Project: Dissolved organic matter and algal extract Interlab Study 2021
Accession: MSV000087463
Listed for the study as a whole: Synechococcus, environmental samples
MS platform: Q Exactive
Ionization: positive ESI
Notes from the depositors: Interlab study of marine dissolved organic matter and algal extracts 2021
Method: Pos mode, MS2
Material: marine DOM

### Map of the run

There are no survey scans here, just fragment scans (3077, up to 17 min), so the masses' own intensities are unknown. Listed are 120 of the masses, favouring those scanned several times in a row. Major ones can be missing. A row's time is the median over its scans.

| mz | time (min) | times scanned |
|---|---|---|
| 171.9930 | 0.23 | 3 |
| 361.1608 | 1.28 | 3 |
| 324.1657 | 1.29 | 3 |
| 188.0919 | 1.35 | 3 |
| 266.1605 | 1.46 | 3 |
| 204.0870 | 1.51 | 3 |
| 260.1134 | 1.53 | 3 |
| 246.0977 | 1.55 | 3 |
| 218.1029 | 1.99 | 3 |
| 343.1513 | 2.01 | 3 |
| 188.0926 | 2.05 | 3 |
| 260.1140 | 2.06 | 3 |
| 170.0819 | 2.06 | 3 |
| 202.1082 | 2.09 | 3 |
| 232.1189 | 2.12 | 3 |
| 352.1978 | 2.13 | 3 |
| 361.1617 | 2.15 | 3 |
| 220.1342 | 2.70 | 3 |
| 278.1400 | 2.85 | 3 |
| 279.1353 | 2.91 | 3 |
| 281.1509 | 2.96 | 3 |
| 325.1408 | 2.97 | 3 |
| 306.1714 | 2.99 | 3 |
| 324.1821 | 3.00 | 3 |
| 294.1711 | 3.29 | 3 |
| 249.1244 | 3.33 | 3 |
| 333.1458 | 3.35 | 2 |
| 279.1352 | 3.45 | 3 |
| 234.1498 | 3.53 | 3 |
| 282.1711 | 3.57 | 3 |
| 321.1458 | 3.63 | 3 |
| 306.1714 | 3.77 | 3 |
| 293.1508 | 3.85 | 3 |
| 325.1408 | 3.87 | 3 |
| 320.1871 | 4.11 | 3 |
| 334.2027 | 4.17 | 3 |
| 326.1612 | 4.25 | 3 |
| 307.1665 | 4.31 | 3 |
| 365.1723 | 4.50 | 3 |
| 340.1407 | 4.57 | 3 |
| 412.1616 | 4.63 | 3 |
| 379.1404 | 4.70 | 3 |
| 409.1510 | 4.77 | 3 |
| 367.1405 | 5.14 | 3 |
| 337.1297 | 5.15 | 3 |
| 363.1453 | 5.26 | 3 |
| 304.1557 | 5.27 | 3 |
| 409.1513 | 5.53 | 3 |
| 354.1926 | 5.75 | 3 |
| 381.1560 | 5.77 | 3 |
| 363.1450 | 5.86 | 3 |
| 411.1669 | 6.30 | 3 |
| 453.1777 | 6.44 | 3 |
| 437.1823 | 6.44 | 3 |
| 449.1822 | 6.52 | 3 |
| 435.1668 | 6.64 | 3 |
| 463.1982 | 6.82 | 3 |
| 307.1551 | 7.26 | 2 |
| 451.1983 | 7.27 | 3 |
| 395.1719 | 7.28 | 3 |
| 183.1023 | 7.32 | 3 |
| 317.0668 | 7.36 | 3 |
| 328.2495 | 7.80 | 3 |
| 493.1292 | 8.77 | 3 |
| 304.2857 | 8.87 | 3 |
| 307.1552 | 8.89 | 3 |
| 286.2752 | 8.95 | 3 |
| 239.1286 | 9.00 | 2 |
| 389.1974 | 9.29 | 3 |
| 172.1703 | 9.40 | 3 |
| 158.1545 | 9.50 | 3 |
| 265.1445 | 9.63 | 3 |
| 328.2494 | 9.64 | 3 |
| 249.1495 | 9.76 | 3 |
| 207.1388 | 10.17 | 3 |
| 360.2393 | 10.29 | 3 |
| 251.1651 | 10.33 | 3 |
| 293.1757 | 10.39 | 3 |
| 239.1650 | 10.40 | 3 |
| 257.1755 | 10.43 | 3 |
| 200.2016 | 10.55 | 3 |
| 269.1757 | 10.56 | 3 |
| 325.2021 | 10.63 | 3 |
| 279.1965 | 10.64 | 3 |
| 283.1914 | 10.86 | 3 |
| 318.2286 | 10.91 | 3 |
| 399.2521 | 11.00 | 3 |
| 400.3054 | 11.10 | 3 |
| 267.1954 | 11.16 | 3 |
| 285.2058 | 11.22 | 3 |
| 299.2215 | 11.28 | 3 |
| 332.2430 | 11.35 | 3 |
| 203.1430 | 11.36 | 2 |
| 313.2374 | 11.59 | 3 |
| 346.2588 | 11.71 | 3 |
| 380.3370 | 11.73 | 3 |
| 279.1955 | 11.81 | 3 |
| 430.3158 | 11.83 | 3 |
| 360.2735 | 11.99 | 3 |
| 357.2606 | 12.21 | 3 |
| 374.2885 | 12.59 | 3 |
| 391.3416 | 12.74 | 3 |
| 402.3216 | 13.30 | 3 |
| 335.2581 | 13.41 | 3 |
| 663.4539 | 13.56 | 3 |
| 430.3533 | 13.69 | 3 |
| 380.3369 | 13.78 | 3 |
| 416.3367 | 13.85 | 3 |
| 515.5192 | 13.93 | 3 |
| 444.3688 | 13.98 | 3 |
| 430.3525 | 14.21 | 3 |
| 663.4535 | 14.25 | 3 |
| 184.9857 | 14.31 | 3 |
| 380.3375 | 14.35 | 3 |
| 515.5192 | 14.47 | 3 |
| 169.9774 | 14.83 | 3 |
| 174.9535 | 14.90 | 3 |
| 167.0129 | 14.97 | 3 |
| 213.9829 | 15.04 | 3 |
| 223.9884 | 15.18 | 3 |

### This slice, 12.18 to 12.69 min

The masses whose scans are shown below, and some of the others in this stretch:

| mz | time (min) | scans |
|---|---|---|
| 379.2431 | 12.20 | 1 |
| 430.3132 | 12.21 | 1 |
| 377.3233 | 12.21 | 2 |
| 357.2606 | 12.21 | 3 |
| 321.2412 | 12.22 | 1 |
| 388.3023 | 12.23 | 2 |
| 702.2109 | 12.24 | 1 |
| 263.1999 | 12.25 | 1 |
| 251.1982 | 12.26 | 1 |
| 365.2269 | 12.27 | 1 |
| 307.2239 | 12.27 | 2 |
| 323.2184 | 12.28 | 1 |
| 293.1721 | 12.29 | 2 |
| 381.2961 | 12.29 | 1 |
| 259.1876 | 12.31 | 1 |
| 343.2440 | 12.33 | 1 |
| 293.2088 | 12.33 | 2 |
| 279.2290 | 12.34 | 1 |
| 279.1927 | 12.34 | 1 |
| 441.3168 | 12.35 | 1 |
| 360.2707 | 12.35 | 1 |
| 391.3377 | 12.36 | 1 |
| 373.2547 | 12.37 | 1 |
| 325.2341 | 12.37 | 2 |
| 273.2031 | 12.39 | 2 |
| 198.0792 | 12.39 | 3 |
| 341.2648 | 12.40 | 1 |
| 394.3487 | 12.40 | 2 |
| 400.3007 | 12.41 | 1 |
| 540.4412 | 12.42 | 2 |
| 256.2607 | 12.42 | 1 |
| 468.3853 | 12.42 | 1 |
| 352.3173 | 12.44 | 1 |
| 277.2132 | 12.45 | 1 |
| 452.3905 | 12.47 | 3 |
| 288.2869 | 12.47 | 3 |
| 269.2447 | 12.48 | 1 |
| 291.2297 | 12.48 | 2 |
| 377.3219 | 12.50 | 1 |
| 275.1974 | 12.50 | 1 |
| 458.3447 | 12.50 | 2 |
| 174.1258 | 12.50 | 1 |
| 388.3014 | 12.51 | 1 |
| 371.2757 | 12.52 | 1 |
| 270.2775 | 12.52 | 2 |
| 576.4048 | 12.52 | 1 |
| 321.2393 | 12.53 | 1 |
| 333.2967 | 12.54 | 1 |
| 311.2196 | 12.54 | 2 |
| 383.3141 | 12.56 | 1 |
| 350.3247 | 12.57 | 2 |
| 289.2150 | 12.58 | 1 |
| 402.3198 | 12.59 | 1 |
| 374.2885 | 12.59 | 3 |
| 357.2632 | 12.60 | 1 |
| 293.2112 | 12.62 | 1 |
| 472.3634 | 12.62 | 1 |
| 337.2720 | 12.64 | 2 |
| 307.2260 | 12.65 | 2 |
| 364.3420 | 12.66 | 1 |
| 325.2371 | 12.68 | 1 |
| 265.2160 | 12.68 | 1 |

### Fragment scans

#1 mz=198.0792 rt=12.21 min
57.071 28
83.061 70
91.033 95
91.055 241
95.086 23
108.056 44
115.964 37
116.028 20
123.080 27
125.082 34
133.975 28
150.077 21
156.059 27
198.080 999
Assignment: By mass alone: 125.082 C5H9N4+, 108.056 C5H6N3+, 95.086 C7H11+, 91.055 C7H7+, 83.061 C4H7N2+, 57.071 C4H9+. Often a marker: 91.055 (benzyl or tropylium); isomers are possible. No formula scored well. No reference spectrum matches.

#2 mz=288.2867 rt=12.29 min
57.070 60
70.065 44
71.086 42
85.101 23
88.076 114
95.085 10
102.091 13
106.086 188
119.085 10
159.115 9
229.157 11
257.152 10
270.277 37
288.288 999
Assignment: Neutral losses: H2O to 270.277. By mass alone: 88.076 C4H10NO+, 85.101 C6H13+, 71.086 C5H11+, 70.065 C4H8N+, 57.070 C4H9+. Often a marker: 70.065 (proline immonium); isomers are possible. No formula scored well. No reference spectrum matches.

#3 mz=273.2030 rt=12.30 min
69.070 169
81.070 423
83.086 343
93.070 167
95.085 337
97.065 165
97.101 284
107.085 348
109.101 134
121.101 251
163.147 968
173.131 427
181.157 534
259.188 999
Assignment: By mass alone: 69.070 C5H9+. No formula scored well. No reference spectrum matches.

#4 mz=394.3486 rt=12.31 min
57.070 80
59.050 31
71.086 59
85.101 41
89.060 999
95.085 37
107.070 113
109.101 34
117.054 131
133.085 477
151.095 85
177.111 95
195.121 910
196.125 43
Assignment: By mass alone: 89.060 C4H9O2+, 71.086 C5H11+, 57.070 C4H9+. Often a marker: 89.060 (polyethylene glycol unit); isomers are possible. No formula scored well. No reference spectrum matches.

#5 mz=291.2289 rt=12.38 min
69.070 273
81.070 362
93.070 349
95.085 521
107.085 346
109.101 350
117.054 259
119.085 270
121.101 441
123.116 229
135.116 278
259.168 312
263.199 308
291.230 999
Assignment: Neutral losses: C2H4 to 263.199. By mass alone: 95.085 C7H11+, 81.070 C6H9+, 69.070 C5H9+. No formula scored well. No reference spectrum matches.

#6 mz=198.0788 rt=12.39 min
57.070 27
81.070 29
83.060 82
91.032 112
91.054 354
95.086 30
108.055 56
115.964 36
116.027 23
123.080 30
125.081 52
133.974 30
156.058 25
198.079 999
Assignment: By mass alone: 95.086 C7H11+, 91.054 C7H7+, 83.060 C4H7N2+, 81.070 C6H9+, 57.070 C4H9+. Often a marker: 91.054 (benzyl or tropylium); isomers are possible. No formula scored well. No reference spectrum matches.

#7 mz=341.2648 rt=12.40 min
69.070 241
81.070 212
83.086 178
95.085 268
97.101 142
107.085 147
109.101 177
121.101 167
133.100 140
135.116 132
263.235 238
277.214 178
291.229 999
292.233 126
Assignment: By mass alone: 83.086 C6H11+, 81.070 C6H9+, 69.070 C5H9+. No formula scored well. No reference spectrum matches.

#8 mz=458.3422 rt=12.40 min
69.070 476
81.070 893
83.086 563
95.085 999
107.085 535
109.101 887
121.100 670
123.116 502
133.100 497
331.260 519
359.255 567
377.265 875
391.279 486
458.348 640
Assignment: By mass alone: 83.086 C6H11+, 81.070 C6H9+, 69.070 C5H9+. No formula scored well. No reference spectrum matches.

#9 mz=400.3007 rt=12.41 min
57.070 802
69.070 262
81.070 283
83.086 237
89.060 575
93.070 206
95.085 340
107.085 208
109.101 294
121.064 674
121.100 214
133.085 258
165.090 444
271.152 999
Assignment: By mass alone: 93.070 C7H9+, 89.060 C4H9O2+, 83.086 C6H11+, 81.070 C6H9+, 69.070 C5H9+, 57.070 C4H9+. Often a marker: 89.060 (polyethylene glycol unit); isomers are possible. No formula scored well. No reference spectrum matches.

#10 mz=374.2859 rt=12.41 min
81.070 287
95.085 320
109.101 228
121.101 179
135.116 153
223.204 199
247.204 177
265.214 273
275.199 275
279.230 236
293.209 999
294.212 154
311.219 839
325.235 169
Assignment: By mass alone: 95.085 C7H11+, 81.070 C6H9+. No formula scored well. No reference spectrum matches.

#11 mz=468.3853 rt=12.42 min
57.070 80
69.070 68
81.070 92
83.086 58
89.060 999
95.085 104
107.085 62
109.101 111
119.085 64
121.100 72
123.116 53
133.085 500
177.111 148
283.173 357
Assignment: The ion is C31H50NO2+. Estimated probability 0.95.
Annotated peaks: 57.070 C4H9+ | 69.070 C5H9+ | 81.070 C6H9+ | 83.086 C6H11+ | 95.085 C7H11+ | 283.173 C19H23O2+

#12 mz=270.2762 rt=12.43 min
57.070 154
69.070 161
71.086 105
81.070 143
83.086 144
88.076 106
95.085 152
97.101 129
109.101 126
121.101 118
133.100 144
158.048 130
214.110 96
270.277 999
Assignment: By mass alone: 69.070 C5H9+, 57.070 C4H9+. No formula scored well. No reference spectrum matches.

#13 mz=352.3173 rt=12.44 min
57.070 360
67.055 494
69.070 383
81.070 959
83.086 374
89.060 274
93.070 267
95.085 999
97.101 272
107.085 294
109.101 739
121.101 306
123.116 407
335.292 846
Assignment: Ion formula probably C17H42N3O4+. Estimated probability 0.52.
Annotated peaks: 57.070 C4H9+ | 67.055 C5H7+ | 69.070 C5H9+ | 81.070 C6H9+ | 83.086 C6H11+ | 93.070 C7H9+ | 95.085 C7H11+ | 97.101 C7H13+ | 335.292 C17H39N2O4+ (NH3 lost)

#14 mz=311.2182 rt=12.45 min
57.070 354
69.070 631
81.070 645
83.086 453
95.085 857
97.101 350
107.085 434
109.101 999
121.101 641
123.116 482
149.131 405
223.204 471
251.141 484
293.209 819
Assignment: Neutral losses: H2O to 293.209. By mass alone: 83.086 C6H11+, 81.070 C6H9+, 69.070 C5H9+, 57.070 C4H9+. No formula scored well. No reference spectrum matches.

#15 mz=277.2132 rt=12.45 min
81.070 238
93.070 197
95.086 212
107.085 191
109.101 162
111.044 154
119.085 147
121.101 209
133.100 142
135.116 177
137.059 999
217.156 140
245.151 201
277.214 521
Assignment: By mass alone: 95.086 C7H11+, 81.070 C6H9+. No formula scored well. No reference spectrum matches.

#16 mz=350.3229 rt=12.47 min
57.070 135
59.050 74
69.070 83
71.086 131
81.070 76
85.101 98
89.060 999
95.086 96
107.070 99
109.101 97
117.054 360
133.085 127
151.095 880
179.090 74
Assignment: By mass alone: 95.086 C7H11+, 89.060 C4H9O2+, 85.101 C6H13+, 81.070 C6H9+, 71.086 C5H11+, 69.070 C5H9+, 59.050 C3H7O+, 57.070 C4H9+. Often a marker: 89.060 (polyethylene glycol unit); isomers are possible. No formula scored well. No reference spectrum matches.

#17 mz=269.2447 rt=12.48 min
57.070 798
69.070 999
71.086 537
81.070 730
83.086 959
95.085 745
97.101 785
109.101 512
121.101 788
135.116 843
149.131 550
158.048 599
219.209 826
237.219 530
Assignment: Neutral losses: CH4O to 237.219. By mass alone: 69.070 C5H9+, 57.070 C4H9+. No formula scored well. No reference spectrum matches.

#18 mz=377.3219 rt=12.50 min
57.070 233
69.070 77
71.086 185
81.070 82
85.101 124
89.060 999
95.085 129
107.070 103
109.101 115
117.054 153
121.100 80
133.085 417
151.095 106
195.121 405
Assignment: By mass alone: 89.060 C4H9O2+, 85.101 C6H13+, 81.070 C6H9+, 71.086 C5H11+, 69.070 C5H9+, 57.070 C4H9+. Often a marker: 89.060 (polyethylene glycol unit); isomers are possible. No formula scored well. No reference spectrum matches.

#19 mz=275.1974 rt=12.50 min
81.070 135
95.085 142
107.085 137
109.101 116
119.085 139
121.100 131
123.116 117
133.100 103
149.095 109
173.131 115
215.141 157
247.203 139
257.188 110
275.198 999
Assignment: Ion formula probably C13H27N2O4+.

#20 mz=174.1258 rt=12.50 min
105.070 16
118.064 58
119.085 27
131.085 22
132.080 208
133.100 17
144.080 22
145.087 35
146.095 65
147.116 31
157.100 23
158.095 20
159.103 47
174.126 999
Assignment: Neutral losses: HCN to 147.116, C2H4 to 146.095, C3H6 to 132.080, C4H8 to 118.064. No formula scored well. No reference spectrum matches.

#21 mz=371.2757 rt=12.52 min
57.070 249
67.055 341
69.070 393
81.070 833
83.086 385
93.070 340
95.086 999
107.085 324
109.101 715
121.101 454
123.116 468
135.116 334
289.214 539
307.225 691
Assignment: By mass alone: 95.086 C7H11+, 93.070 C7H9+, 83.086 C6H11+, 81.070 C6H9+, 69.070 C5H9+, 67.055 C5H7+, 57.070 C4H9+. No formula scored well. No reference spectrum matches.

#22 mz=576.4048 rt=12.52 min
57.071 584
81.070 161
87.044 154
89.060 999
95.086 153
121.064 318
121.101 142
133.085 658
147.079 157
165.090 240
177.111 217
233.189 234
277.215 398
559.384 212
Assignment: By mass alone: 95.086 C7H11+, 89.060 C4H9O2+, 87.044 C4H7O2+, 81.070 C6H9+, 57.071 C4H9+. Often a marker: 89.060 (polyethylene glycol unit); isomers are possible. No formula scored well. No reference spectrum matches.

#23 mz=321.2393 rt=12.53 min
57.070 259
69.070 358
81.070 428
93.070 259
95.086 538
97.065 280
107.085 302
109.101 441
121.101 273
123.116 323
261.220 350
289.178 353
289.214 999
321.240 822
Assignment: Neutral losses: CH4O to 289.214, C2H4O2 to 261.220. By mass alone: 95.086 C7H11+, 93.070 C7H9+, 81.070 C6H9+, 69.070 C5H9+, 57.070 C4H9+. No formula scored well. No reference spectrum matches.

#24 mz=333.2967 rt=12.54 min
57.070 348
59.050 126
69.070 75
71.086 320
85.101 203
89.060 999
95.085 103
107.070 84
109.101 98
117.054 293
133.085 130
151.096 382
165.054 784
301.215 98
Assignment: By mass alone: 107.070 C4H11O3+, 95.085 C7H11+, 89.060 C4H9O2+, 85.101 C6H13+, 71.086 C5H11+, 69.070 C5H9+, 59.050 C3H7O+, 57.070 C4H9+. Often a marker: 89.060 (polyethylene glycol unit); isomers are possible. No formula scored well. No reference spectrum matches.

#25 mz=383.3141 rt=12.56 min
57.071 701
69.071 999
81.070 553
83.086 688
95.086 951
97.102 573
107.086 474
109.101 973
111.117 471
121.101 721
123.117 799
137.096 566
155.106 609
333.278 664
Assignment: By mass alone: 111.117 C8H15+, 109.101 C8H13+, 107.086 C8H11+, 97.102 C7H13+, 95.086 C7H11+, 83.086 C6H11+, 81.070 C6H9+, 69.071 C5H9+, 57.071 C4H9+. No formula scored well. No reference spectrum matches.

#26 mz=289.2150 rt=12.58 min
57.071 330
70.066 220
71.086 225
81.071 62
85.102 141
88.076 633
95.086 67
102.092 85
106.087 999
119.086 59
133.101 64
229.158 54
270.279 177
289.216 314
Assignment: By mass alone: 95.086 C7H11+, 88.076 C4H10NO+, 85.102 C6H13+, 81.071 C6H9+, 71.086 C5H11+, 70.066 C4H8N+, 57.071 C4H9+. Often a marker: 70.066 (proline immonium); isomers are possible. No formula scored well. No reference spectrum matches.

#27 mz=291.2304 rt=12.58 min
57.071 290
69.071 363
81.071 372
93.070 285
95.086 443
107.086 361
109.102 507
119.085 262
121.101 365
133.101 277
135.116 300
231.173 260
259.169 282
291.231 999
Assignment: Likely formula C17H32O2 ([M+Na]+, ion C17H32NaO2+). This ion alone may not settle the call. Estimated probability 0.80.
Annotated peaks: 57.071 C4H9+ | 69.071 C5H9+ | 81.071 C6H9+ | 93.070 C7H9+ | 95.086 C7H11+ | 107.086 C8H11+ | 109.102 C8H13+ | 231.173 C14H24NaO+ (C3H8O lost) | 291.231 precursor

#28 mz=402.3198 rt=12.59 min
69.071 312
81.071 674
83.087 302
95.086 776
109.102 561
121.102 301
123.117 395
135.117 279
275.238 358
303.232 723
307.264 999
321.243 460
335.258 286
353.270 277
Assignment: Likely formula C22H40O5 ([M+NH4]+, ion C22H44NO5+). Estimated probability 0.97.
Annotated peaks: 69.071 C5H9+ | 81.071 C6H9+ | 83.087 C6H11+ | 95.086 C7H11+ | 109.102 C8H13+ | 123.117 C9H15+ | 135.117 C10H15+ | 353.270 C21H37O4+

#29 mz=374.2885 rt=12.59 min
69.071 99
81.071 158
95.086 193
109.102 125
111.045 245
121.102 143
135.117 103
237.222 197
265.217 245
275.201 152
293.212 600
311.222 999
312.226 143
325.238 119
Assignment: By mass alone: 135.117 C10H15+, 109.102 C8H13+, 95.086 C7H11+, 81.071 C6H9+, 69.071 C5H9+. No formula scored well. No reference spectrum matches.

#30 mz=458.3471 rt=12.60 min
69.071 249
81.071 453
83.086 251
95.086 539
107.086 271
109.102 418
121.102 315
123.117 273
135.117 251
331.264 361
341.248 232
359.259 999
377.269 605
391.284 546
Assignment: Likely formula C25H44O6 ([M+NH4]+, ion C25H48NO6+). Estimated probability 0.97.
Annotated peaks: 69.071 C5H9+ | 81.071 C6H9+ | 83.086 C6H11+ | 95.086 C7H11+ | 107.086 C8H11+ | 109.102 C8H13+ | 123.117 C9H15+ | 135.117 C10H15+

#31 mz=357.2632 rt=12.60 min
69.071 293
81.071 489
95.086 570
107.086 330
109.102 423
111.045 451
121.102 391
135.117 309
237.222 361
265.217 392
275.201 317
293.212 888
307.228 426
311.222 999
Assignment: Likely formula C20H36O5 ([M+H]+, ion C20H37O5+). Estimated probability 0.91.
Annotated peaks: 69.071 C5H9+ | 81.071 C6H9+ | 95.086 C7H11+ | 107.086 C8H11+ | 109.102 C8H13+ | 111.045 C6H7O2+ | 135.117 C10H15+ | 307.228 C19H31O3+

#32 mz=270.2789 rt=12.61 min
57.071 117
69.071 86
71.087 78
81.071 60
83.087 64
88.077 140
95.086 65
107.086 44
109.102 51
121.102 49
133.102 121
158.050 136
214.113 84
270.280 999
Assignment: Ion formula probably C17H36NO+. This scan alone may not settle the call. Estimated probability 0.83.
Annotated peaks: 57.071 C4H9+ | 69.071 C5H9+ | 71.087 C5H11+ | 81.071 C6H9+ | 83.087 C6H11+ | 88.077 C4H10NO+ | 95.086 C7H11+ | 107.086 C8H11+ | 109.102 C8H13+ | 270.280 precursor

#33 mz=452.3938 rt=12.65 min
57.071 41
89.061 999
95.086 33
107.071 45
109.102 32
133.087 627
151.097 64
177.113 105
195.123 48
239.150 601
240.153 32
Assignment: Likely CCCCCCCCCCCCCCOCCOCCOCCOCCOCCO or a close isomer (C24H50O6, [M+NH4]+). Estimated probability 0.74. Class: Organooxygen compounds.
Annotated peaks: 57.071 C4H9+ | 107.071 C4H11O3+ | 151.097 C6H15O4+ | 195.123 C8H19O5+ | 239.150 C10H23O6+

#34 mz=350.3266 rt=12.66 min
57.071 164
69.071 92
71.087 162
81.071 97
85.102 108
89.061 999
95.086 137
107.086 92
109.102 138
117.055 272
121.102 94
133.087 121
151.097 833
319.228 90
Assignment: By mass alone: 117.055 C5H9O3+, 109.102 C8H13+, 107.086 C8H11+, 95.086 C7H11+, 89.061 C4H9O2+, 85.102 C6H13+, 81.071 C6H9+, 71.087 C5H11+, 69.071 C5H9+, 57.071 C4H9+. Often a marker: 89.061 (polyethylene glycol unit); isomers are possible. No formula scored well. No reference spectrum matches.

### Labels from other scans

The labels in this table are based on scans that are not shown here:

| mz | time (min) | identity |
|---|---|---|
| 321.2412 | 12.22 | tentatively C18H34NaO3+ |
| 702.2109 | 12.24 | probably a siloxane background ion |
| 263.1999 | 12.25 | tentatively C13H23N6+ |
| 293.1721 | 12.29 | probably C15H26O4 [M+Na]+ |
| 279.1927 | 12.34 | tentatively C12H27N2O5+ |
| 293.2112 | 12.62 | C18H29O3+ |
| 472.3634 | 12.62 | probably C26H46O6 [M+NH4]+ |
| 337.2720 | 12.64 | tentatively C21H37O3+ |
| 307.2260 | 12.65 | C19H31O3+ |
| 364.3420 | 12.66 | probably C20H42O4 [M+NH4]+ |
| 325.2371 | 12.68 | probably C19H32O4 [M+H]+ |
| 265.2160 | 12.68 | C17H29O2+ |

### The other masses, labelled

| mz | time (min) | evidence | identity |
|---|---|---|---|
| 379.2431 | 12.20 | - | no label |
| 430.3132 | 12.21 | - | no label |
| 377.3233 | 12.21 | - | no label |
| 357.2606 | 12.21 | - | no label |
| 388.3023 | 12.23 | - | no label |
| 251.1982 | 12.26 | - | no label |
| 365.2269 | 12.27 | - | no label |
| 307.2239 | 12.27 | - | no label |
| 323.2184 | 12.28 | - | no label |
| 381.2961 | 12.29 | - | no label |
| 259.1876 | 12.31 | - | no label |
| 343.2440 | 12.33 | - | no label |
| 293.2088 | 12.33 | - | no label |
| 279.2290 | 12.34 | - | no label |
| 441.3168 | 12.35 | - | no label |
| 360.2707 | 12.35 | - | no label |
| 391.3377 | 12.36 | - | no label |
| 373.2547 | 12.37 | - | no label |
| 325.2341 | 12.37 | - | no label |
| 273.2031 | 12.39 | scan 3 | no label |
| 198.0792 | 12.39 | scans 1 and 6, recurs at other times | no label (perhaps background, or a peak's tail) |
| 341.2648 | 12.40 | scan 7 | no label |
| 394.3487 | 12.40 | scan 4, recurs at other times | no label (perhaps background, or a peak's tail) |
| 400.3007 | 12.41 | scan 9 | no label |
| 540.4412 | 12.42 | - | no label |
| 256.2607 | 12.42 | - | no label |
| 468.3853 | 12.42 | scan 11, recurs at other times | C31H50NO2+ (perhaps background, or a peak's tail) |
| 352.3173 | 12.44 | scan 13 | tentatively C17H42N3O4+ |
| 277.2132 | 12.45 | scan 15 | no label |
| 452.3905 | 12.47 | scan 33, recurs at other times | likely CCCCCCCCCCCCCCOCCOCCOCCOCCOCCO or an isomer, C24H50O6 [M+NH4]+, usually a lab contaminant (perhaps background, or a peak's tail) |
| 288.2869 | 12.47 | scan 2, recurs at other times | no label (perhaps background, or a peak's tail) |
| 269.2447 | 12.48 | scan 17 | no label |
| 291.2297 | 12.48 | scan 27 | probably C17H32O2 [M+Na]+ |
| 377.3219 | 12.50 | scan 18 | no label |
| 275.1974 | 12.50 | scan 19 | tentatively C13H27N2O4+ |
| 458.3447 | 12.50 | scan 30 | probably C25H44O6 [M+NH4]+ |
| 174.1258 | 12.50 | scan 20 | no label |
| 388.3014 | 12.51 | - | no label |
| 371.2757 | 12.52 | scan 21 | no label |
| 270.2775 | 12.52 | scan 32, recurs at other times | tentatively C17H36NO+ (perhaps background, or a peak's tail) |
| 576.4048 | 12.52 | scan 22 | no label |
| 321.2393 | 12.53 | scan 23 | no label |
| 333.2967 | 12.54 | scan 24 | no label |
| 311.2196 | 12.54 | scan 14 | no label |
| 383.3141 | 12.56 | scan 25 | no label |
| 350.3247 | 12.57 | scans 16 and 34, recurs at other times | no label (perhaps background, or a peak's tail) |
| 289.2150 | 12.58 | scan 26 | no label |
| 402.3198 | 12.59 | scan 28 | probably C22H40O5 [M+NH4]+ |
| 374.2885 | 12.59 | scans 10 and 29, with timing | probably [M+NH4]+ of the molecule that gives 357.2632 (C20H36O5) |
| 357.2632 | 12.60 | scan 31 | probably C20H36O5 [M+H]+ |

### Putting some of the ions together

- At 12.60 min, 2 masses probably come from one molecule, C20H36O5: 357.2632 [M+H]+ and 374.2885 [M+NH4]+.